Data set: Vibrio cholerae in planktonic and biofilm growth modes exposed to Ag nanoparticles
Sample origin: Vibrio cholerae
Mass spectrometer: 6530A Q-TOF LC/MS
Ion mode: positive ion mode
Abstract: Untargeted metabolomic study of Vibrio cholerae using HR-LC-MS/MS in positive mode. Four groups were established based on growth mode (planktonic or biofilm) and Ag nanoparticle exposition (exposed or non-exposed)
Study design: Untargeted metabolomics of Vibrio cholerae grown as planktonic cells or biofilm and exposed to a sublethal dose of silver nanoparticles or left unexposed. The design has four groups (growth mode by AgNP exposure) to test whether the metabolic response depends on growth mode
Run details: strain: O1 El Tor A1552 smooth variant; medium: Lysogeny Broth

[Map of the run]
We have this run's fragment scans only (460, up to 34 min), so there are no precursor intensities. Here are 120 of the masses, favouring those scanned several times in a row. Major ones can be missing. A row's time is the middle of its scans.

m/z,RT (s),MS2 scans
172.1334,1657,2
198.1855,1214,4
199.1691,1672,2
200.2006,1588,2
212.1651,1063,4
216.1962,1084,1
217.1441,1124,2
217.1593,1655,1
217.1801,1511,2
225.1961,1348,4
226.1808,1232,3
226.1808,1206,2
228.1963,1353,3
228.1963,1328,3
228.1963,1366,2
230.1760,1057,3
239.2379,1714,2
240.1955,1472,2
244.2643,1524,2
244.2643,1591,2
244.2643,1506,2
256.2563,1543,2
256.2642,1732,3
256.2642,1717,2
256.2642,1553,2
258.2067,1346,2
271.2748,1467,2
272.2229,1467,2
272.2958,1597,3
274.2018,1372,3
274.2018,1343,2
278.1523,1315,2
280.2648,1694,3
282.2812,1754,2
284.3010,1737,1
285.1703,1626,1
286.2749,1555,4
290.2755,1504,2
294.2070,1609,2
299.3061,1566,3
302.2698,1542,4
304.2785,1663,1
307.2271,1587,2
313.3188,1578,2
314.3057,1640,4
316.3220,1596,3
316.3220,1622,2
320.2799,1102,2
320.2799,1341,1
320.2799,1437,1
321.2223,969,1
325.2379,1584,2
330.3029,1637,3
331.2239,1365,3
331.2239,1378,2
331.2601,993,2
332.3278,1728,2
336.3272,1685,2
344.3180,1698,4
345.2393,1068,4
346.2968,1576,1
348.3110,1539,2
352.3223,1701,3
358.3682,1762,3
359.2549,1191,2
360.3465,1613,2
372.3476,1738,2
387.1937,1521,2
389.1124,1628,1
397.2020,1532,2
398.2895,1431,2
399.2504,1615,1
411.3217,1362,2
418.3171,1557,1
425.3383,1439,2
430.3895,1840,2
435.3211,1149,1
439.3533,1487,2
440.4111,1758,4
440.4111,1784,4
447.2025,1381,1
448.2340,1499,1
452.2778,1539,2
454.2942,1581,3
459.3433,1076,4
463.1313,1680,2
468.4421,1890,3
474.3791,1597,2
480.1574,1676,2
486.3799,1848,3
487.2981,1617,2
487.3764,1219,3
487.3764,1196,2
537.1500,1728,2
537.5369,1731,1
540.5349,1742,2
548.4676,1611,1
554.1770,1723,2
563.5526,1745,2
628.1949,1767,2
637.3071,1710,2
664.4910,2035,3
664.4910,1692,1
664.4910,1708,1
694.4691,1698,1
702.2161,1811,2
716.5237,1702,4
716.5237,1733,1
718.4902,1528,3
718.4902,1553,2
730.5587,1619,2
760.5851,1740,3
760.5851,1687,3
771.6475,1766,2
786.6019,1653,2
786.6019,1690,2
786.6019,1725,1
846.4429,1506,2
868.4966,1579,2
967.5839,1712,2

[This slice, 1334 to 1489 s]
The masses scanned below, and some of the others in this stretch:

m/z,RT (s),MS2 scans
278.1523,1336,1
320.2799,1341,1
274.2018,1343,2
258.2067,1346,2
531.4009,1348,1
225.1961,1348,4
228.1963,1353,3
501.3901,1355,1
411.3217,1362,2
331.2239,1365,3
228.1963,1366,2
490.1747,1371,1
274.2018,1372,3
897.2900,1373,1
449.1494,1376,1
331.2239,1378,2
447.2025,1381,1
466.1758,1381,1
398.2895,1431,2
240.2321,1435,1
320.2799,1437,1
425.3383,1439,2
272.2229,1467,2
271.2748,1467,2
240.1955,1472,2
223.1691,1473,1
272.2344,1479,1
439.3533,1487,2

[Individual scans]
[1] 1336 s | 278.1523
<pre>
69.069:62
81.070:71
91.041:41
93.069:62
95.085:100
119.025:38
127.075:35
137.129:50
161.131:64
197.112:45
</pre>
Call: By mass alone: 95.085 C7H11+, 93.069 C7H9+, 81.070 C6H9+, 69.069 C5H9+.

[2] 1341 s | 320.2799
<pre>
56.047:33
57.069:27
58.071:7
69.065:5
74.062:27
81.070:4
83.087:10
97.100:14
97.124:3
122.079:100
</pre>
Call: Tentative composition C17H38NO4+. A better scan would help confirm this. Much of the strong signal is not assigned to this ion.

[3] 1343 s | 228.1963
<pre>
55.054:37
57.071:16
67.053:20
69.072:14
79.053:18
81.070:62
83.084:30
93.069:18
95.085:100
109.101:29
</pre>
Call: Ion formula C13H26NO2+; adduct and structure open.
Peak assignments:
- 55.054 C4H7+ loss of C9H19NO2
- 67.053 C5H7+ loss of C8H19NO2
- 81.070 C6H9+ loss of C7H17NO2
- 83.084 C6H11+ loss of C7H15NO2
- 93.069 C7H9+
- 95.085 C7H11+ loss of C6H15NO2
- 109.101 C8H13+ loss of C5H13NO2

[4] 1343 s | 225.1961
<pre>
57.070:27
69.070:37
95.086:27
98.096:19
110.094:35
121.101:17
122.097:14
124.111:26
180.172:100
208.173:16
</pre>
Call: Ion formula C13H25N2O+; adduct and structure open.

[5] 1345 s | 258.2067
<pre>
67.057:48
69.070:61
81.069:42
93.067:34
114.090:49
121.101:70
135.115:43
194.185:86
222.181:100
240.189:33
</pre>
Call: Tentative composition C14H28NO3+. Much of the strong signal is not assigned to this ion.

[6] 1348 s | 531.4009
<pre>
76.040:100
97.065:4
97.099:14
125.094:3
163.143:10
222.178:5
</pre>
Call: By mass alone: 163.143 C7H19N2O2+, 76.040 C2H6NO2+.

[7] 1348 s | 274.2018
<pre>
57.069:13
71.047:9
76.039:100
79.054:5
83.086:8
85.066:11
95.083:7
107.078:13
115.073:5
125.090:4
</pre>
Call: Likely formula C14H27NO4 ([M+H]+, ion C14H28NO4+).
Peak assignments:
- 57.069 C4H9+
- 76.039 C2H6NO2+ loss of C12H22O2
- 79.054 C6H7+
- 83.086 C6H11+ loss of C8H17NO4
- 85.066 C5H9O+ loss of C9H19NO3

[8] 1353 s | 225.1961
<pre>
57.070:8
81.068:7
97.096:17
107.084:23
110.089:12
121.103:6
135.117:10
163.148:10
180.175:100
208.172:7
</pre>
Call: Ion formula C13H25N2O+; adduct and structure open.
Peak assignments:
- 57.070 C4H9+ loss of C9H16N2O
- 107.084 C8H11+ loss of C5H14N2O
- 135.117 C10H15+ loss of C3H10N2O
- 163.148 C12H19+ loss of CH6N2O
- 180.175 C12H22N+ loss of CH3NO

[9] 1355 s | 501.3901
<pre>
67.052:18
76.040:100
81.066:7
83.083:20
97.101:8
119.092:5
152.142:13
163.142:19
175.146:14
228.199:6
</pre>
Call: By mass alone: 97.101 C7H13+, 76.040 C2H6NO2+.

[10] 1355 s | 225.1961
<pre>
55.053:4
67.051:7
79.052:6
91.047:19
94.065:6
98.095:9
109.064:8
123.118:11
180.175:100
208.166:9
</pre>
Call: Likely formula C13H24N2O ([M+H]+, ion C13H25N2O+). Likely class: Carboxylic acids and derivatives.
Peak assignments:
- 55.053 C4H7+ loss of C9H18N2O
- 94.065 C6H8N+ loss of C7H17NO
- 98.095 C6H12N+ loss of C7H13NO
- 109.064 C7H9O+ loss of C6H16N2
- 123.118 C9H15+ loss of C4H10N2O
- 180.175 C12H22N+ loss of CH3NO

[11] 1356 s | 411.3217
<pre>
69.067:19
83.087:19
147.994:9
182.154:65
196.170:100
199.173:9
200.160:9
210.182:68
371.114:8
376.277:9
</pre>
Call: Tentative composition C23H43N2O4+. A better scan would help confirm this.
Peak assignments:
- 182.154 C11H20NO+
- 196.170 C12H22NO+

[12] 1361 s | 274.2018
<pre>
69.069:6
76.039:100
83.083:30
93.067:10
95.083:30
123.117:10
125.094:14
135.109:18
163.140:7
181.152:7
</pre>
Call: Likely formula C14H27NO4 ([M+H]+, ion C14H28NO4+). A better scan would help confirm this.
Possible structures for C14H27NO4 [M+H]+ (probability):
- 2-(9-hydroxydodecanoylamino)acetic acid, CCCC(O)CCCCCCCC(=O)NCC(=O)O, p=7%
- 3-hydroxylauroyl glycine, CCCCCCCCCC(O)CC(=O)NCC(=O)O (in silico), p=6%
- 2-(11-hydroxydodecanoylamino)acetic acid, CC(O)CCCCCCCCCC(=O)NCC(=O)O, p=5%
- 2-(10-hydroxydodecanoylamino)acetic acid, CCC(O)CCCCCCCCC(=O)NCC(=O)O, p=3%
- other, p=79%
Peak assignments:
- 69.069 C5H9+
- 76.039 C2H6NO2+ loss of C12H22O2
- 123.117 C9H15+ loss of C5H13NO4

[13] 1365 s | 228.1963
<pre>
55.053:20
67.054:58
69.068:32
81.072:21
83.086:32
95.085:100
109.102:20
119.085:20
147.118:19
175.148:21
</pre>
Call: Ion formula C13H26NO2+; adduct and structure open.
Peak assignments:
- 55.053 C4H7+ loss of C9H19NO2
- 67.054 C5H7+ loss of C8H19NO2
- 69.068 C5H9+ loss of C8H17NO2
- 83.086 C6H11+ loss of C7H15NO2
- 95.085 C7H11+ loss of C6H15NO2
- 109.102 C8H13+ loss of C5H13NO2
- 119.085 C9H11+
- 175.148 C13H19+ loss of 2 H2O + NH3

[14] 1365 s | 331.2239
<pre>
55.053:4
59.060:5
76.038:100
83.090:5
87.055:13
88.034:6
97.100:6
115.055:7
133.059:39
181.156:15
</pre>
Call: Likely formula C16H30N2O5 ([M+H]+, ion C16H31N2O5+). Likely class: Carboxylic acids and derivatives.
Possible structures for C16H30N2O5 [M+H]+ (probability):
- CCCCCCCCCC(O)CC(=O)NCC(=O)NCC(=O)O (in silico), p=20%
- other, p=80%
Peak assignments:
- 55.053 C4H7+
- 59.060 C2H7N2+
- 76.038 C2H6NO2+
- 87.055 C3H7N2O+
- 115.055 C9H7+

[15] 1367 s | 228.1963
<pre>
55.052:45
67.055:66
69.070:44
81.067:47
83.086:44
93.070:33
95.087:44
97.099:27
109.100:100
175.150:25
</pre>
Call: Ion formula C13H26NO2+; adduct and structure open. Likely class: Fatty Acyls. A better scan would help confirm this.
Peak assignments:
- 67.055 C5H7+ loss of C8H19NO2
- 69.070 C5H9+ loss of C8H17NO2
- 83.086 C6H11+ loss of C7H15NO2
- 93.070 C7H9+
- 109.100 C8H13+ loss of C5H13NO2

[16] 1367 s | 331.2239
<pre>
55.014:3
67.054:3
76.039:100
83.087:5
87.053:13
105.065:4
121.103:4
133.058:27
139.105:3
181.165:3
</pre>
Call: By mass alone: 76.039 C2H6NO2+. Ranked ion formulas (unconfirmed): C16H31N2O5+ 0.12.

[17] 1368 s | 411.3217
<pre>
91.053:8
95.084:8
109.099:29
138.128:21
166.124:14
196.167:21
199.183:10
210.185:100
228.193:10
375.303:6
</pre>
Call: Tentative composition C23H43N2O4+. A better scan would help confirm this.
Peak assignments:
- 91.053 C7H7+
- 95.084 C7H11+
- 138.128 C9H16N+
- 210.185 C13H24NO+

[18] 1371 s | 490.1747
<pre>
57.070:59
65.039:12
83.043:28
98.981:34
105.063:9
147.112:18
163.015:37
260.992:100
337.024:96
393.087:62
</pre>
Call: By mass alone: 147.112 C6H15N2O2+, 65.039 C5H5+, 57.070 C4H9+.

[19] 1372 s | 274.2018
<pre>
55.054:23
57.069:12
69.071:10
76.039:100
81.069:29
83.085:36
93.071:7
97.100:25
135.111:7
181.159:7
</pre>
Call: Likely formula C14H27NO4 ([M+H]+, ion C14H28NO4+). Likely class: Carboxylic acids and derivatives.
Peak assignments:
- 55.054 C4H7+
- 57.069 C4H9+
- 76.039 C2H6NO2+ loss of C12H22O2
- 81.069 C6H9+ loss of C8H19NO4
- 83.085 C6H11+ loss of C8H17NO4
- 181.159 C12H21O+ loss of C2H7NO3

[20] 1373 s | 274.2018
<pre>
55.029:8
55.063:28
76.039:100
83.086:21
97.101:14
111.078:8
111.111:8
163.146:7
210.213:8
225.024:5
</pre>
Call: Likely formula C14H27NO4 ([M+H]+, ion C14H28NO4+). Likely class: Carboxylic acids and derivatives. A better scan would help confirm this.
Peak assignments:
- 76.039 C2H6NO2+ loss of C12H22O2
- 83.086 C6H11+ loss of C8H17NO4
- 97.101 C7H13+ loss of C7H15NO4

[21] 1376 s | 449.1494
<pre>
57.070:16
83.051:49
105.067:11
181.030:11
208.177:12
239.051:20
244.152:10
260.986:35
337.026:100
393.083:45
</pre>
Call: Precursor loses C4H8 to 393.083. By mass alone: 57.070 C4H9+.

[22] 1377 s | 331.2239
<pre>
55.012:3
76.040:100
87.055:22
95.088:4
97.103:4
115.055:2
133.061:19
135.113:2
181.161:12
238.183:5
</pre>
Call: Likely formula C16H30N2O5 ([M+H]+, ion C16H31N2O5+).
Possible structures for C16H30N2O5 [M+H]+ (probability):
- CCCCCCCCCC(O)CC(=O)NCC(=O)NCC(=O)O (in silico), p=20%
- other, p=80%
Peak assignments:
- 76.040 C2H6NO2+
- 87.055 C3H7N2O+
- 133.061 C4H9N2O3+ loss of C12H22O2

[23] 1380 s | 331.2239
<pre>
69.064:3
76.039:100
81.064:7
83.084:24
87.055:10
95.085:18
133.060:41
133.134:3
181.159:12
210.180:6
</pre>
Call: Likely formula C16H30N2O5 ([M+H]+, ion C16H31N2O5+).
Possible structures for C16H30N2O5 [M+H]+ (probability):
- CCCCCCCCCC(O)CC(=O)NCC(=O)NCC(=O)O (in silico), p=20%
- other, p=80%
Peak assignments:
- 76.039 C2H6NO2+
- 87.055 C3H7N2O+
- 95.085 C7H11+
- 133.060 C4H9N2O3+ loss of C12H22O2
- 181.159 C12H21O+ loss of C4H10N2O4

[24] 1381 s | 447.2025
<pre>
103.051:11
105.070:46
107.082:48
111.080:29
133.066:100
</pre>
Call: Tentative composition C24H31O8+. A better scan would help confirm this.

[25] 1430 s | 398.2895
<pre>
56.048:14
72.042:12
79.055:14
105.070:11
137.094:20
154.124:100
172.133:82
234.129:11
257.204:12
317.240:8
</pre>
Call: Ion formula C22H40NO5+; adduct and structure open. A better scan would help confirm this.

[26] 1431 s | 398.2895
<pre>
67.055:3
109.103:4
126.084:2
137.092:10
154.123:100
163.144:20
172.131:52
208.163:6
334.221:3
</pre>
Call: Tentative composition C22H40NO5+. A better scan would help confirm this.
Peak assignments:
- 154.123 C9H16NO+

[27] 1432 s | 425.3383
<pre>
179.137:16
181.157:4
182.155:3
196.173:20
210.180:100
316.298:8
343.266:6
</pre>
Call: Tentative composition C24H45N2O4+. A better scan would help confirm this. Much of the strong signal is not assigned to this ion.

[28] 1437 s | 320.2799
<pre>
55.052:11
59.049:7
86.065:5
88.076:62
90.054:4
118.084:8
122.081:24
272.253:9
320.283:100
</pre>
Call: By mass alone: 122.081 C4H12NO3+, 90.054 C3H8NO2+, 88.076 C4H10NO+, 59.049 C3H7O+. Ranked ion formulas (unconfirmed): C17H38NO4+ 0.43.

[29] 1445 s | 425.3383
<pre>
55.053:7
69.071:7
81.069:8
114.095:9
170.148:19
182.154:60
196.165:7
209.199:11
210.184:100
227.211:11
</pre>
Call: Tentative composition C24H45N2O4+. A better scan would help confirm this.
Peak assignments:
- 55.053 C4H7+
- 81.069 C6H9+
- 182.154 C11H20NO+
- 210.184 C13H24NO+
- 227.211 C13H27N2O+ loss of C11H18O3

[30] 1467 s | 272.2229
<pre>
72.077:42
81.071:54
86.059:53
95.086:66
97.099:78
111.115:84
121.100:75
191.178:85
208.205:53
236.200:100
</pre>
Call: Ion formula C15H30NO3+; adduct and structure open.
Peak assignments:
- 81.071 C6H9+ loss of C9H21NO3
- 95.086 C7H11+ loss of C8H19NO3
- 121.100 C9H13+
- 191.178 C14H23+
- 208.205 C14H26N+ loss of CH2O2 + H2O
- 236.200 C15H26NO+ loss of 2 H2O

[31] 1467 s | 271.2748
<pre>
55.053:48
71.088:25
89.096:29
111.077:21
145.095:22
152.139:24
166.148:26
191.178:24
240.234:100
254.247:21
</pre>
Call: Ion formula C16H35N2O+; adduct and structure open. A better scan would help confirm this. Much of the strong signal is not assigned to this ion.

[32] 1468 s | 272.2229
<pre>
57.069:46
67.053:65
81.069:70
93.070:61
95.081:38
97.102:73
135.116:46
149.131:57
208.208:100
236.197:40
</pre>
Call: Ion formula C15H30NO3+; adduct and structure open.
Peak assignments:
- 57.069 C4H9+
- 67.053 C5H7+
- 81.069 C6H9+ loss of C9H21NO3
- 93.070 C7H9+
- 97.102 C7H13+ loss of C8H17NO3
- 135.116 C10H15+
- 149.131 C11H17+

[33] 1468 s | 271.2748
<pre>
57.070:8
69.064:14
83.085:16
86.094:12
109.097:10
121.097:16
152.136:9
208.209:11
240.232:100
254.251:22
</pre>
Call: Likely formula C16H34N2O ([M+H]+, ion C16H35N2O+).
Peak assignments:
- 57.070 C4H9+
- 83.085 C6H11+ loss of C10H24N2O
- 240.232 C15H30NO+ loss of CH5N

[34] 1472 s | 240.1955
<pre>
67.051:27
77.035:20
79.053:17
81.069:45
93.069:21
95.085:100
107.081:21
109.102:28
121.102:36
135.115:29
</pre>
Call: Ion formula C14H26NO2+; adduct and structure open.
Peak assignments:
- 79.053 C6H7+ loss of C8H19NO2
- 81.069 C6H9+ loss of C8H17NO2
- 93.069 C7H9+ loss of C7H17NO2
- 95.085 C7H11+ loss of C7H15NO2
- 109.102 C8H13+ loss of C6H13NO2

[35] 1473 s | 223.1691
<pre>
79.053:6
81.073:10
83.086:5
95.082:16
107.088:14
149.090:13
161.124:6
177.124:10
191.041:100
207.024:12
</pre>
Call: Tentative composition C14H23O2+. The call may need more than this one scan. Much of the strong signal is not assigned to this ion.

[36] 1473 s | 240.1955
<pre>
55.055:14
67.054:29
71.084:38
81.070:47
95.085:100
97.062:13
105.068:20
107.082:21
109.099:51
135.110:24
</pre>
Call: Ion formula C14H26NO2+; adduct and structure open. A better scan would help confirm this.
Peak assignments:
- 55.055 C4H7+ loss of C10H19NO2
- 67.054 C5H7+ loss of C9H19NO2
- 81.070 C6H9+ loss of C8H17NO2
- 95.085 C7H11+ loss of C7H15NO2
- 105.068 C8H9+

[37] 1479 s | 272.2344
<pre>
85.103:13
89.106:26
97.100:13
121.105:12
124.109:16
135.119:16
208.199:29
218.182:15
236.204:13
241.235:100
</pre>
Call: By mass alone: 97.100 C7H13+.

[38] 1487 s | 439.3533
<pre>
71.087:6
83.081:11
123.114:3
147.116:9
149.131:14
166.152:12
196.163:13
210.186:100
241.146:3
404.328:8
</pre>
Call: Tentative composition C25H47N2O4+. A better scan would help confirm this.
Peak assignments:
- 147.116 C11H15+
- 149.131 C11H17+
- 210.186 C13H24NO+

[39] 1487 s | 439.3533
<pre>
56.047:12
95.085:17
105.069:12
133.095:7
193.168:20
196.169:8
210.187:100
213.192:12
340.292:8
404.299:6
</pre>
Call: Tentative composition C25H47N2O4+. A better scan would help confirm this.

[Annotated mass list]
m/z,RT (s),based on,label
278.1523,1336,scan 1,unassigned
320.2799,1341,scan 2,tentatively C17H38NO4+ (the spectrum may be mixed)
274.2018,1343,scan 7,probably C14H27NO4 [M+H]+
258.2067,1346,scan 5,tentatively C14H28NO3+ (the spectrum may be mixed)
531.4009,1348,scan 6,unassigned
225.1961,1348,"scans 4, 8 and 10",probably C13H24N2O [M+H]+
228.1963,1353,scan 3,C13H26NO2+
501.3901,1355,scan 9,unassigned
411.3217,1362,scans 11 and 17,tentatively C23H43N2O4+
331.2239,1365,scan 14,probably C16H30N2O5 [M+H]+
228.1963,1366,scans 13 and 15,C13H26NO2+
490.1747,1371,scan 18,unassigned
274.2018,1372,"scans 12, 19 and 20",probably C14H27NO4 [M+H]+
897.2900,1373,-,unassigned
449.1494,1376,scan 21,unassigned
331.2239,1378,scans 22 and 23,probably C16H30N2O5 [M+H]+
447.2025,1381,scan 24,tentatively C24H31O8+
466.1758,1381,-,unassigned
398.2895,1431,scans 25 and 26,probably C22H40NO5+
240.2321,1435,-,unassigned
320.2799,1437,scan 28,unassigned
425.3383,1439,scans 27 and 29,tentatively C24H45N2O4+ (the spectrum may be mixed)
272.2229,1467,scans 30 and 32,C15H30NO3+
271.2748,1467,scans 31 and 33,probably C16H34N2O [M+H]+
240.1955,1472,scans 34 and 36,C14H26NO2+
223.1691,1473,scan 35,tentatively C14H23O2+ (the spectrum may be mixed)
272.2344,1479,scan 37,unassigned
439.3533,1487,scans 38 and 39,tentatively C25H47N2O4+